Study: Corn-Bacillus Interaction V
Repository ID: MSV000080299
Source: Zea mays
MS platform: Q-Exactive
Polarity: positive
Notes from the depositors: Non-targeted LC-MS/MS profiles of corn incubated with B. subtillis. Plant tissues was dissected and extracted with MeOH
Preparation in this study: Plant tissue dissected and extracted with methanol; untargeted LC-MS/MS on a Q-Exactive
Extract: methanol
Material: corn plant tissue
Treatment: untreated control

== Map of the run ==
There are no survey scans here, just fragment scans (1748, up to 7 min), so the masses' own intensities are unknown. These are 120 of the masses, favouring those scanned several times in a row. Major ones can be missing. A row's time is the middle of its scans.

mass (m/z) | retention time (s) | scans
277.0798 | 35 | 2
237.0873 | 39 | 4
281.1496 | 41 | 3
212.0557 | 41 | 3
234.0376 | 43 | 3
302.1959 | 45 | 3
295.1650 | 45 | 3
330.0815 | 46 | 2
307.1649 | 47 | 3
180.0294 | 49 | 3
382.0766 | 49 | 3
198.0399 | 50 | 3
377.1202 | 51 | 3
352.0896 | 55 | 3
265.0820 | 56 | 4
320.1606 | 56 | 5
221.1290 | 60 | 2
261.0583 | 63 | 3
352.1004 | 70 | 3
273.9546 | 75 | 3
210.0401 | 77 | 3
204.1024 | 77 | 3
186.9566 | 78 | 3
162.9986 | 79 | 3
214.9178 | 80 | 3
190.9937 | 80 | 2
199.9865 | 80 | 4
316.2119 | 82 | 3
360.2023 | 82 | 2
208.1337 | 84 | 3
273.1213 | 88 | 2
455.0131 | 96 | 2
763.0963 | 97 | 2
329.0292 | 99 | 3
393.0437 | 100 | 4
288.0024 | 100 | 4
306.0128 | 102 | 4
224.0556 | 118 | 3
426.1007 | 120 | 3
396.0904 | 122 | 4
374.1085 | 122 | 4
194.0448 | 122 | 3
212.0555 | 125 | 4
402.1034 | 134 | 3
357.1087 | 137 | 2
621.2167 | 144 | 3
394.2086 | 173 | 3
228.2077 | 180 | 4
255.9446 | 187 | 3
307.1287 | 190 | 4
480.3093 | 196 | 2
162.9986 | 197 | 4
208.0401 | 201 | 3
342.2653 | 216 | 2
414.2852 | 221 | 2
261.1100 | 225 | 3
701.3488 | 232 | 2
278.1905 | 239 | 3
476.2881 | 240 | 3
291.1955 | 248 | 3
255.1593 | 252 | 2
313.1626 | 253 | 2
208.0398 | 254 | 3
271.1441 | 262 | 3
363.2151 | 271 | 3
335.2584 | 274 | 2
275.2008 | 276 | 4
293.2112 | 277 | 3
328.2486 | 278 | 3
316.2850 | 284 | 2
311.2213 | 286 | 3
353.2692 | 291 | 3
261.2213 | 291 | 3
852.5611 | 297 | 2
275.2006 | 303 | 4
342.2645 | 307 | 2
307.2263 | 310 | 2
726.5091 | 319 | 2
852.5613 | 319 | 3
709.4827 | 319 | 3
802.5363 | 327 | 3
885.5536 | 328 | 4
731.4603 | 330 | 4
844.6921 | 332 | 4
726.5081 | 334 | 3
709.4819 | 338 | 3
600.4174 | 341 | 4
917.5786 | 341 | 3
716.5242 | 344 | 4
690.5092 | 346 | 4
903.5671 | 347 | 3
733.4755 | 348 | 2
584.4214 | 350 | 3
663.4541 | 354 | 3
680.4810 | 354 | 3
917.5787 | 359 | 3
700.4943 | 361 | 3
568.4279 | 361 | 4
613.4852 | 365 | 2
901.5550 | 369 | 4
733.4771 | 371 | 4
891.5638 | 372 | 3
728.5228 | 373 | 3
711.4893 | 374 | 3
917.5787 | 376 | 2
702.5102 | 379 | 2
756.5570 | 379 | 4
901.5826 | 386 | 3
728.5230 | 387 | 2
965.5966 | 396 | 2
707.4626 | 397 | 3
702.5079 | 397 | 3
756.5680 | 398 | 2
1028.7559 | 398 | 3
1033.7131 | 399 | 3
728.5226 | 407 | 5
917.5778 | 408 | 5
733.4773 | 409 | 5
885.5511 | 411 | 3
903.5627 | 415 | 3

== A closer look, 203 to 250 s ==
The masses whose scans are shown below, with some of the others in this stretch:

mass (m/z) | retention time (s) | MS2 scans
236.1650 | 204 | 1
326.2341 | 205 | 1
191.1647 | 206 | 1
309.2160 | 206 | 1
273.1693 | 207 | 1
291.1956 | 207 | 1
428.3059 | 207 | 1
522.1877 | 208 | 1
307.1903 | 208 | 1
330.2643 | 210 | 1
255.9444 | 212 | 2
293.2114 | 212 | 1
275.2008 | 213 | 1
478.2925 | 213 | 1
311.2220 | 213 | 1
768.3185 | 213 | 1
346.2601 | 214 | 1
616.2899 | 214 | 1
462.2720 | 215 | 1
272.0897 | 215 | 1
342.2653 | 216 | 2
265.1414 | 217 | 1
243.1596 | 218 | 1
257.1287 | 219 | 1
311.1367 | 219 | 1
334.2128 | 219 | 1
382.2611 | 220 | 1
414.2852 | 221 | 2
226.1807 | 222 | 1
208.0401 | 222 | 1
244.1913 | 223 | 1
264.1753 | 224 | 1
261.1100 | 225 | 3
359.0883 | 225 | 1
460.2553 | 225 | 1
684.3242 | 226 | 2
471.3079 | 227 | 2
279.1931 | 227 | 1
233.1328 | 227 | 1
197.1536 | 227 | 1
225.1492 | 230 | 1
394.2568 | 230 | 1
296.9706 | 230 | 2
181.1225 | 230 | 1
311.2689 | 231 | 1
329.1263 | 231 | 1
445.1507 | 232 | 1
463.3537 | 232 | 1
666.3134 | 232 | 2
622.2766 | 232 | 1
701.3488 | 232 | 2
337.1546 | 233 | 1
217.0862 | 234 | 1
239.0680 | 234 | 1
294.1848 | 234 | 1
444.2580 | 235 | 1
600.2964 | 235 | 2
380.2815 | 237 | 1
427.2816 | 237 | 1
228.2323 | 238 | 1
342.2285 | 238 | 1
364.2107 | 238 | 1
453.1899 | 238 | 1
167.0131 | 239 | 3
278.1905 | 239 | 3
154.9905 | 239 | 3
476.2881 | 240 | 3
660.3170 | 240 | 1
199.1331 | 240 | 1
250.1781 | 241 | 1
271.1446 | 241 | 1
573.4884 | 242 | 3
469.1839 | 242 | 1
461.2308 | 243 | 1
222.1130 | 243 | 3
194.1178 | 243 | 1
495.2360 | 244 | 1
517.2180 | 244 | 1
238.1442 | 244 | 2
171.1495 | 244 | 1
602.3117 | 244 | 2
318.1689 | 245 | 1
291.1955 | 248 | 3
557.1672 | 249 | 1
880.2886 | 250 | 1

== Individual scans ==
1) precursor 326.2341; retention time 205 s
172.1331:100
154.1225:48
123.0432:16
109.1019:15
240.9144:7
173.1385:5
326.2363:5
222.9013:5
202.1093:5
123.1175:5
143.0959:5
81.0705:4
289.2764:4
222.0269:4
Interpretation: Tentative composition C18H32NO4+. This scan alone may not settle the call.
Peak assignments: 81.0705 C6H9+; 109.1019 C8H13+; 123.0432 C7H7O2+; 123.1175 C9H15+; 154.1225 C9H16NO+; 172.1331 C9H18NO2+; 326.2363 C18H32NO4+ (precursor)

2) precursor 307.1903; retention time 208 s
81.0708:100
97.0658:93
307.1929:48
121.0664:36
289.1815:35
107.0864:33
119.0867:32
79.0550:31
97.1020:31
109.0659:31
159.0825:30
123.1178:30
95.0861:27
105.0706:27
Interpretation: The ion is C18H27O4+.
Peak assignments: 79.0550 C6H7+; 81.0708 C6H9+; 95.0861 C7H11+; 97.0658 C6H9O+; 97.1020 C7H13+; 105.0706 C8H9+; 107.0864 C8H11+; 109.0659 C7H9O+; 123.1178 C9H15+; 289.1815 C18H25O3+; 307.1929 C18H27O4+ (precursor)

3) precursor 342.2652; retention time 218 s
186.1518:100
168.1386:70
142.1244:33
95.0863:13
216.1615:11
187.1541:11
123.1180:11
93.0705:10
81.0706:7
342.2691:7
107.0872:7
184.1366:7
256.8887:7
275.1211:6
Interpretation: By mass alone: 168.1386 C10H18NO+, 95.0863 C7H11+, 93.0705 C7H9+, 81.0706 C6H9+.

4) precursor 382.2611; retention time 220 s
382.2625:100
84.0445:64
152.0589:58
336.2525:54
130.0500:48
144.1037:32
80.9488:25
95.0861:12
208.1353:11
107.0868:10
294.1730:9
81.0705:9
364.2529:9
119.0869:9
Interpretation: By mass alone: 130.0500 C5H8NO3+, 95.0861 C7H11+, 84.0445 C4H6NO+, 81.0705 C6H9+. Possible markers: 84.0445 (glutamate or glutamine fragment).

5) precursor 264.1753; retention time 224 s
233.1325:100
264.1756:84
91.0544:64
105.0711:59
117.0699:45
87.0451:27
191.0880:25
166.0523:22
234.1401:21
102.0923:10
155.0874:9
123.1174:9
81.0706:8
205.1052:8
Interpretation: The ion is C19H22N+.
Peak assignments: 81.0706 C6H9+; 91.0544 C7H7+; 117.0699 C9H9+; 123.1174 C9H15+; 233.1325 C18H17+; 234.1401 C18H18+•; 264.1756 C19H22N+ (precursor)

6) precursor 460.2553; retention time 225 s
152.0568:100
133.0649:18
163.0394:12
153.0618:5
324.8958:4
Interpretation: [M+H]+ of C23H33N5O5; probably C=C1C(COC(=O)CC(C)C)C(OC(=O)CCCCC)CC1n1cnc2c(=O)[nH]c(N)nc21 or a near isomer.
Peak assignments: 133.0649 C9H9O+; 152.0568 C5H6N5O+; 163.0394 C9H7O3+
Possible structures for C23H33N5O5 [M+H]+ (probability): C=C1C(COC(=O)CC(C)C)C(OC(=O)CCCCC)CC1n1cnc2c(=O)[nH]c(N)nc21, p=0.32; other, p=0.68

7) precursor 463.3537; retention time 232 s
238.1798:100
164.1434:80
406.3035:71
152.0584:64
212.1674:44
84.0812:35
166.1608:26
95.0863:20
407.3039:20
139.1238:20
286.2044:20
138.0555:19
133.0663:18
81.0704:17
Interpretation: By mass alone: 164.1434 C11H18N+, 139.1238 C8H15N2+, 138.0555 C7H8NO2+, 95.0863 C7H11+, 84.0812 C5H10N+, 81.0704 C6H9+. Possible markers: 84.0812 (lysine or pipecolate immonium).

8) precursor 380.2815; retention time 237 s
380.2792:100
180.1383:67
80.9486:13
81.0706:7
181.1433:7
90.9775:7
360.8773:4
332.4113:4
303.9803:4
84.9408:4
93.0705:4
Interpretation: By mass alone: 93.0705 C7H9+, 81.0706 C6H9+. Candidate ion formulas, none certain: C22H38NO4+, score 0.30.

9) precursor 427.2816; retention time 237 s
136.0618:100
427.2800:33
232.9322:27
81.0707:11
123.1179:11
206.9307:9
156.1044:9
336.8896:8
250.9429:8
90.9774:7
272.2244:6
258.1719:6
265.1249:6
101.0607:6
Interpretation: By mass alone: 101.0607 C5H9O2+, 81.0707 C6H9+.

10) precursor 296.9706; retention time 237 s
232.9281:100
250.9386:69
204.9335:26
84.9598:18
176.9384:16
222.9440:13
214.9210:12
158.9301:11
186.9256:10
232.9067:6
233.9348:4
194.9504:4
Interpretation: Reads as inorganic or metal-containing ion.

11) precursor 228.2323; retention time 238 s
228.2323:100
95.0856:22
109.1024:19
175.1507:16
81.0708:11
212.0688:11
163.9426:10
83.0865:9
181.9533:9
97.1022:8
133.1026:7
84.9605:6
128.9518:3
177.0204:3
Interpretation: Tentative composition C14H30NO+.

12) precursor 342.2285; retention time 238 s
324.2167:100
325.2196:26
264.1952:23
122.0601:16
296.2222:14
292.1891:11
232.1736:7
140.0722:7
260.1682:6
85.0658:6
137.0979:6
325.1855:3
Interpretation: Tentative composition C18H32NO5+. This spectrum alone may not be enough to confirm it.
Peak assignments: 85.0658 C5H9O+; 264.1952 C16H26NO2+; 296.2222 C17H30NO3+; 324.2167 C18H30NO4+

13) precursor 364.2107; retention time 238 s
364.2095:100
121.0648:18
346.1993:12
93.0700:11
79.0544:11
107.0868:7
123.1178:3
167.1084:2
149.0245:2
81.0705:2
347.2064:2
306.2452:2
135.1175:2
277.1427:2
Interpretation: Precursor loses H2O to 346.1993. By mass alone: 135.1175 C10H15+, 123.1178 C9H15+, 93.0700 C7H9+, 81.0705 C6H9+, 79.0544 C6H7+.

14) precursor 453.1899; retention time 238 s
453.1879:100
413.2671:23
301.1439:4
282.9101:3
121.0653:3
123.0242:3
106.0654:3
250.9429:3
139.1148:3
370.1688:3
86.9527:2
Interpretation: Tentative composition C24H30NaO7+. Another ion of the same compound would help confirm this.

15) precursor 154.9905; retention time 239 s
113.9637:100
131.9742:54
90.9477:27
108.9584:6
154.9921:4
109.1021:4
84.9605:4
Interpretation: Reads as inorganic or metal-containing ion.

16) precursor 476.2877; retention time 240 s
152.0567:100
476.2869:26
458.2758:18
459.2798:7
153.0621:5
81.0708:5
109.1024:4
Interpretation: Precursor loses H2O to 458.2758.

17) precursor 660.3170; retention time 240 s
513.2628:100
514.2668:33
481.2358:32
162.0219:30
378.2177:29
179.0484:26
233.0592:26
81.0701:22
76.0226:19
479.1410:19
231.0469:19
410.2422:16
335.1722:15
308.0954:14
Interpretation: By mass alone: 81.0701 C6H9+.

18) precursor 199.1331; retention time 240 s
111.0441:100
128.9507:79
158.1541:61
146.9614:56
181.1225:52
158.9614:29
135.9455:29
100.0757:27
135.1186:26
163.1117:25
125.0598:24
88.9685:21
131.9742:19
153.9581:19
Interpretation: The ion is C11H19O3+. This scan alone may not settle the call. Some main peaks are unassigned, so the spectrum may be mixed.

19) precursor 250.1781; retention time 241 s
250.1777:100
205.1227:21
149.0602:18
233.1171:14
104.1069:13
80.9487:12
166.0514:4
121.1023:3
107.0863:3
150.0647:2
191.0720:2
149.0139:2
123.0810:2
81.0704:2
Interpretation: The ion is C13H25NNaO2+. Another ion of the same compound would help confirm this.

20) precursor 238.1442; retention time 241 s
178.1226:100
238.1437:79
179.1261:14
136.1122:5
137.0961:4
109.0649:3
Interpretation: Ion C13H20NO3+, likely [M+H]+ of C13H19NO3; structure open.
Peak assignments: 136.1122 C9H14N+; 178.1226 C11H16NO+; 238.1437 C13H20NO3+ (precursor)

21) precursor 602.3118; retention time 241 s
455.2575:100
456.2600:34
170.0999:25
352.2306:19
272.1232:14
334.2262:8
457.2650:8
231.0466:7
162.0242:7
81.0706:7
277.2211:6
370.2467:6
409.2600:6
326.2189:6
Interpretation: Tentative composition C28H48N3O9S+. Class: Carboxylic acids and derivatives. Another ion of the same compound would help confirm this.
Peak assignments: 81.0706 C6H9+; 170.0999 C9H16NS+; 277.2211 C15H33O2S+; 326.2189 C14H32NO7+; 352.2306 C20H34NO2S+; 455.2575 C23H39N2O5S+

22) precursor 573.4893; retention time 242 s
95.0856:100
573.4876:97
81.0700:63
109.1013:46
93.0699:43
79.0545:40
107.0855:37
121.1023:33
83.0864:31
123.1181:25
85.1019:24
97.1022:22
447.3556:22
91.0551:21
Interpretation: Candidate ion formulas, none certain: C37H65O4+, score 0.79. If right, neutral C37H64O4, [M+H]+. Assuming C37H65O4+: fragment formulas: 109.1013 C8H13+, 107.0855 C8H11+, 97.1022 C7H13+, 95.0856 C7H11+, 93.0699 C7H9+, 91.0551 C7H7+, 85.1019 C6H13+, 83.0864 C6H11+, 81.0700 C6H9+, 79.0545 C6H7+.

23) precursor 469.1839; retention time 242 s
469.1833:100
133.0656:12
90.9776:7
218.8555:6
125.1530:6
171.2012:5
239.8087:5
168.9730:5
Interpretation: Tentative composition C24H30NaO8+.

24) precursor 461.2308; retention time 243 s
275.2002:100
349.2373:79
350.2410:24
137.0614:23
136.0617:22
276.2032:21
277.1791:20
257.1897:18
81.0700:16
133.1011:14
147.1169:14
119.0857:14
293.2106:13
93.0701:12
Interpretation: By mass alone: 147.1169 C11H15+, 133.1011 C10H13+, 119.0857 C9H11+, 93.0701 C7H9+, 81.0700 C6H9+.

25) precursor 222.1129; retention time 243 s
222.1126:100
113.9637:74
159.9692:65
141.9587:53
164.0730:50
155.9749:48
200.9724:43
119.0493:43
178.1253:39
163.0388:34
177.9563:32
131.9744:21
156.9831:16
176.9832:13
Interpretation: Tentative composition C12H16NO3+. This scan alone may not settle the call. Some main peaks are unassigned, so the spectrum may be mixed.

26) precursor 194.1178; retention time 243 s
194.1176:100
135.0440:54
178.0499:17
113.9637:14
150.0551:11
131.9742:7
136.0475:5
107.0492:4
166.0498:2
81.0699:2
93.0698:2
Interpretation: Ion C11H16NO2+, likely [M+H]+ of C11H15NO2; structure open.
Peak assignments: 81.0699 C6H9+; 107.0492 C7H7O+; 135.0440 C8H7O2+; 150.0551 C8H8NO2+; 194.1176 C11H16NO2+ (precursor)

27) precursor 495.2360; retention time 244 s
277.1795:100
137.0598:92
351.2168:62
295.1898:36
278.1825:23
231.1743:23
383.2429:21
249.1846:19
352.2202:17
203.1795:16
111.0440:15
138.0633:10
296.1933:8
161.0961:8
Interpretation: No confident match or formula.

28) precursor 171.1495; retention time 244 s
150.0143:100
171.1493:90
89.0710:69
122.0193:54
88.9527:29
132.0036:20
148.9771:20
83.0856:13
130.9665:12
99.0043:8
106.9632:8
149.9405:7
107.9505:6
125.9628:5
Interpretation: Tentative composition C9H19N2O+. Possibly formed in the source. Some main peaks are unassigned, so the spectrum may be mixed.

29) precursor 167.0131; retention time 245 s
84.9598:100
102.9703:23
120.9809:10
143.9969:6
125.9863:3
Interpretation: Reads as inorganic or metal-containing ion.

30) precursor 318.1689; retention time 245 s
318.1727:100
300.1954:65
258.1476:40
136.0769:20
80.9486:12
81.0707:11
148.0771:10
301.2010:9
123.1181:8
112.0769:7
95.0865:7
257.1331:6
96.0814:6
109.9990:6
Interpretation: Precursor loses C2H4O2 to 258.1476. By mass alone: 96.0814 C6H10N+, 95.0865 C7H11+, 81.0707 C6H9+.

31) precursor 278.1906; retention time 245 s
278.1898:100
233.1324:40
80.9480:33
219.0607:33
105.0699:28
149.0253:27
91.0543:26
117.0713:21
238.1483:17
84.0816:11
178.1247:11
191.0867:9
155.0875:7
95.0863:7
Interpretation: The ion is C20H24N+.

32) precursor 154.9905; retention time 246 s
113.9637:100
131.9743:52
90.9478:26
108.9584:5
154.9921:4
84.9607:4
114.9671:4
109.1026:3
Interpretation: Reads as inorganic or metal-containing ion.

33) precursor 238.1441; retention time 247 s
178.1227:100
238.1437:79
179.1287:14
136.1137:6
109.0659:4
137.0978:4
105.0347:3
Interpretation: The ion is C13H20NO3+. This scan alone may not settle the call.
Peak assignments: 178.1227 C11H16NO+; 238.1437 C13H20NO3+ (precursor)

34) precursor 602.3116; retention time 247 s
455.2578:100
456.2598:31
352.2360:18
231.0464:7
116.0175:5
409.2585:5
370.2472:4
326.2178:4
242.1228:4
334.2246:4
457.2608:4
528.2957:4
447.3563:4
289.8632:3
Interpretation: Tentative composition C28H48N3O9S+. Another ion of the same compound would help confirm this.
Peak assignments: 116.0175 C4H6NOS+; 326.2178 C14H32NO7+; 352.2360 C19H32N2O4+•; 455.2578 C23H39N2O5S+

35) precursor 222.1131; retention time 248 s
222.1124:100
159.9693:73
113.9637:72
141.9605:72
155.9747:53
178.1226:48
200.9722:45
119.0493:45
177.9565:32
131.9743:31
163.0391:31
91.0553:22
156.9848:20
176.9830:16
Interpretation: Tentative composition C12H16NO3+. This scan alone may not settle the call. Some main peaks are unassigned, so the spectrum may be mixed.

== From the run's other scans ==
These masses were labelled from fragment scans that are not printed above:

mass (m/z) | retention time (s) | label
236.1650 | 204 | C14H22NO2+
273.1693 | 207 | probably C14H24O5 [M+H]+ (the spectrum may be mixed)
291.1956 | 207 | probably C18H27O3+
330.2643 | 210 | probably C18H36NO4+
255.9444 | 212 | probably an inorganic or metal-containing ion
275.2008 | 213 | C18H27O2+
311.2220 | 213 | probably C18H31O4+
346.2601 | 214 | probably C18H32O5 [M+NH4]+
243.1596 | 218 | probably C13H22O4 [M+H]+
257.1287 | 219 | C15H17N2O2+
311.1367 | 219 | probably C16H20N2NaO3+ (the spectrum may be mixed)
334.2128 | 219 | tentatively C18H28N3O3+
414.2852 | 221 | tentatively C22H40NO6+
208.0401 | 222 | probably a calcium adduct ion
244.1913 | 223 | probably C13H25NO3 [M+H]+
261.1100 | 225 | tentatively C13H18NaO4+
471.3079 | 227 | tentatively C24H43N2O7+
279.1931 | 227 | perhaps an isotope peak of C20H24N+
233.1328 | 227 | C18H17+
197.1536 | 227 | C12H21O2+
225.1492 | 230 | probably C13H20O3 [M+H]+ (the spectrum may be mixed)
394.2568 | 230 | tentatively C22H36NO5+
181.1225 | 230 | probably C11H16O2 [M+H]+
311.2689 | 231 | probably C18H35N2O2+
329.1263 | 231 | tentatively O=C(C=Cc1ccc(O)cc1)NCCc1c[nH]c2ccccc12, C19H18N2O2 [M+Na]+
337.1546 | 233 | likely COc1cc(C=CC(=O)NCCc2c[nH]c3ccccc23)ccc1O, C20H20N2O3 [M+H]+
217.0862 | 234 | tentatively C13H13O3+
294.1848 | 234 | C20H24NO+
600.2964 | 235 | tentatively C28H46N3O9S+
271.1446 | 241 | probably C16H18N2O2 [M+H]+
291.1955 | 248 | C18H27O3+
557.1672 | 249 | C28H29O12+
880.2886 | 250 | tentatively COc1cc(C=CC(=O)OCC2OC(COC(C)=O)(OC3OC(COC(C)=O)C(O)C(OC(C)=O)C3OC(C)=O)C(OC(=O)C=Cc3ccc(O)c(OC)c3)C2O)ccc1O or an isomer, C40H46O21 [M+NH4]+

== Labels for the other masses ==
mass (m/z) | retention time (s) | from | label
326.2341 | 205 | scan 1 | tentatively C18H32NO4+
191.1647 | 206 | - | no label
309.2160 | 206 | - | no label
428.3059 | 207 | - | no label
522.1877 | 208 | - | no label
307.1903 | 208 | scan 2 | C18H27O4+
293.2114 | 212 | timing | probably [M+H-2H2O]+ of the molecule that gives 346.2601 (C18H32O5)
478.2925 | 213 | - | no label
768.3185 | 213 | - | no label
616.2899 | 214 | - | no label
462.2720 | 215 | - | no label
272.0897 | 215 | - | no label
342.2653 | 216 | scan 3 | no label
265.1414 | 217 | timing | probably [M+Na]+ of the molecule that gives 243.1596 (C13H22O4)
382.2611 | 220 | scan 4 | no label
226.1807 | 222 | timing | probably [M+H-H2O]+ of the molecule that gives 244.1913 (C13H25NO3)
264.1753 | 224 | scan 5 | C19H22N+
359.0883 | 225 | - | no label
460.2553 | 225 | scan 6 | likely C=C1C(COC(=O)CC(C)C)C(OC(=O)CCCCC)CC1n1cnc2c(=O)[nH]c(N)nc21 or an isomer, C23H33N5O5 [M+H]+
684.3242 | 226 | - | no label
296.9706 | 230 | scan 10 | probably an inorganic or metal-containing ion
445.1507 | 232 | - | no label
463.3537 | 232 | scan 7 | no label
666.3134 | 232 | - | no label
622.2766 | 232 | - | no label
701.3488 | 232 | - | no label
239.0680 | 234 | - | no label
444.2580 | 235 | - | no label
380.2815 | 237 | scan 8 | no label
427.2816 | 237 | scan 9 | no label
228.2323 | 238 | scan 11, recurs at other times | tentatively C14H30NO+ (perhaps background, or a peak's tail)
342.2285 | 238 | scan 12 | tentatively C18H32NO5+
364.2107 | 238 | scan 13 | no label
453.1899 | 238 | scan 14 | tentatively C24H30NaO7+
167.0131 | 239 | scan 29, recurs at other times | probably an inorganic or metal-containing ion (perhaps background, or a peak's tail)
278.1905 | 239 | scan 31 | probably C20H24N+
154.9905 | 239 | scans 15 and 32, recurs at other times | probably an inorganic or metal-containing ion (perhaps background, or a peak's tail)
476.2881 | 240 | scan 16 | no label
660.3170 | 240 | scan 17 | no label
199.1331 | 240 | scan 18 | probably C11H19O3+ (the spectrum may be mixed)
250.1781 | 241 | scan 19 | probably C13H25NNaO2+
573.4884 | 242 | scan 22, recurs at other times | no label (perhaps background, or a peak's tail)
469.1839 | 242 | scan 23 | tentatively C24H30NaO8+
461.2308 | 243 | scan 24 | no label
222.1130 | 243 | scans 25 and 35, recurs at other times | tentatively C12H16NO3+ (the spectrum may be mixed) (perhaps background, or a peak's tail)
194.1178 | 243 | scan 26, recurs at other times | probably C11H15NO2 [M+H]+ (perhaps background, or a peak's tail)
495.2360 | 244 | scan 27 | no label
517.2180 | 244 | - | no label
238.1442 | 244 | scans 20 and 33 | probably C13H19NO3 [M+H]+
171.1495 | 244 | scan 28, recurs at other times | tentatively C9H19N2O+ (the spectrum may be mixed) (perhaps background, or a peak's tail)
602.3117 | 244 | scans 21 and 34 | tentatively C28H48N3O9S+
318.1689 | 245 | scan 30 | no label

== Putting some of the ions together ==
- At 214 s, 2 masses probably come from one molecule, C18H32O5: 346.2601 [M+NH4]+ and 293.2114 [M+H-2H2O]+.
- At 218 s, 2 masses probably come from one molecule, C13H22O4: 243.1596 [M+H]+ and 265.1414 [M+Na]+.
- At 223 s, 2 masses probably come from one molecule, C13H25NO3: 244.1913 [M+H]+ and 226.1807 [M+H-H2O]+.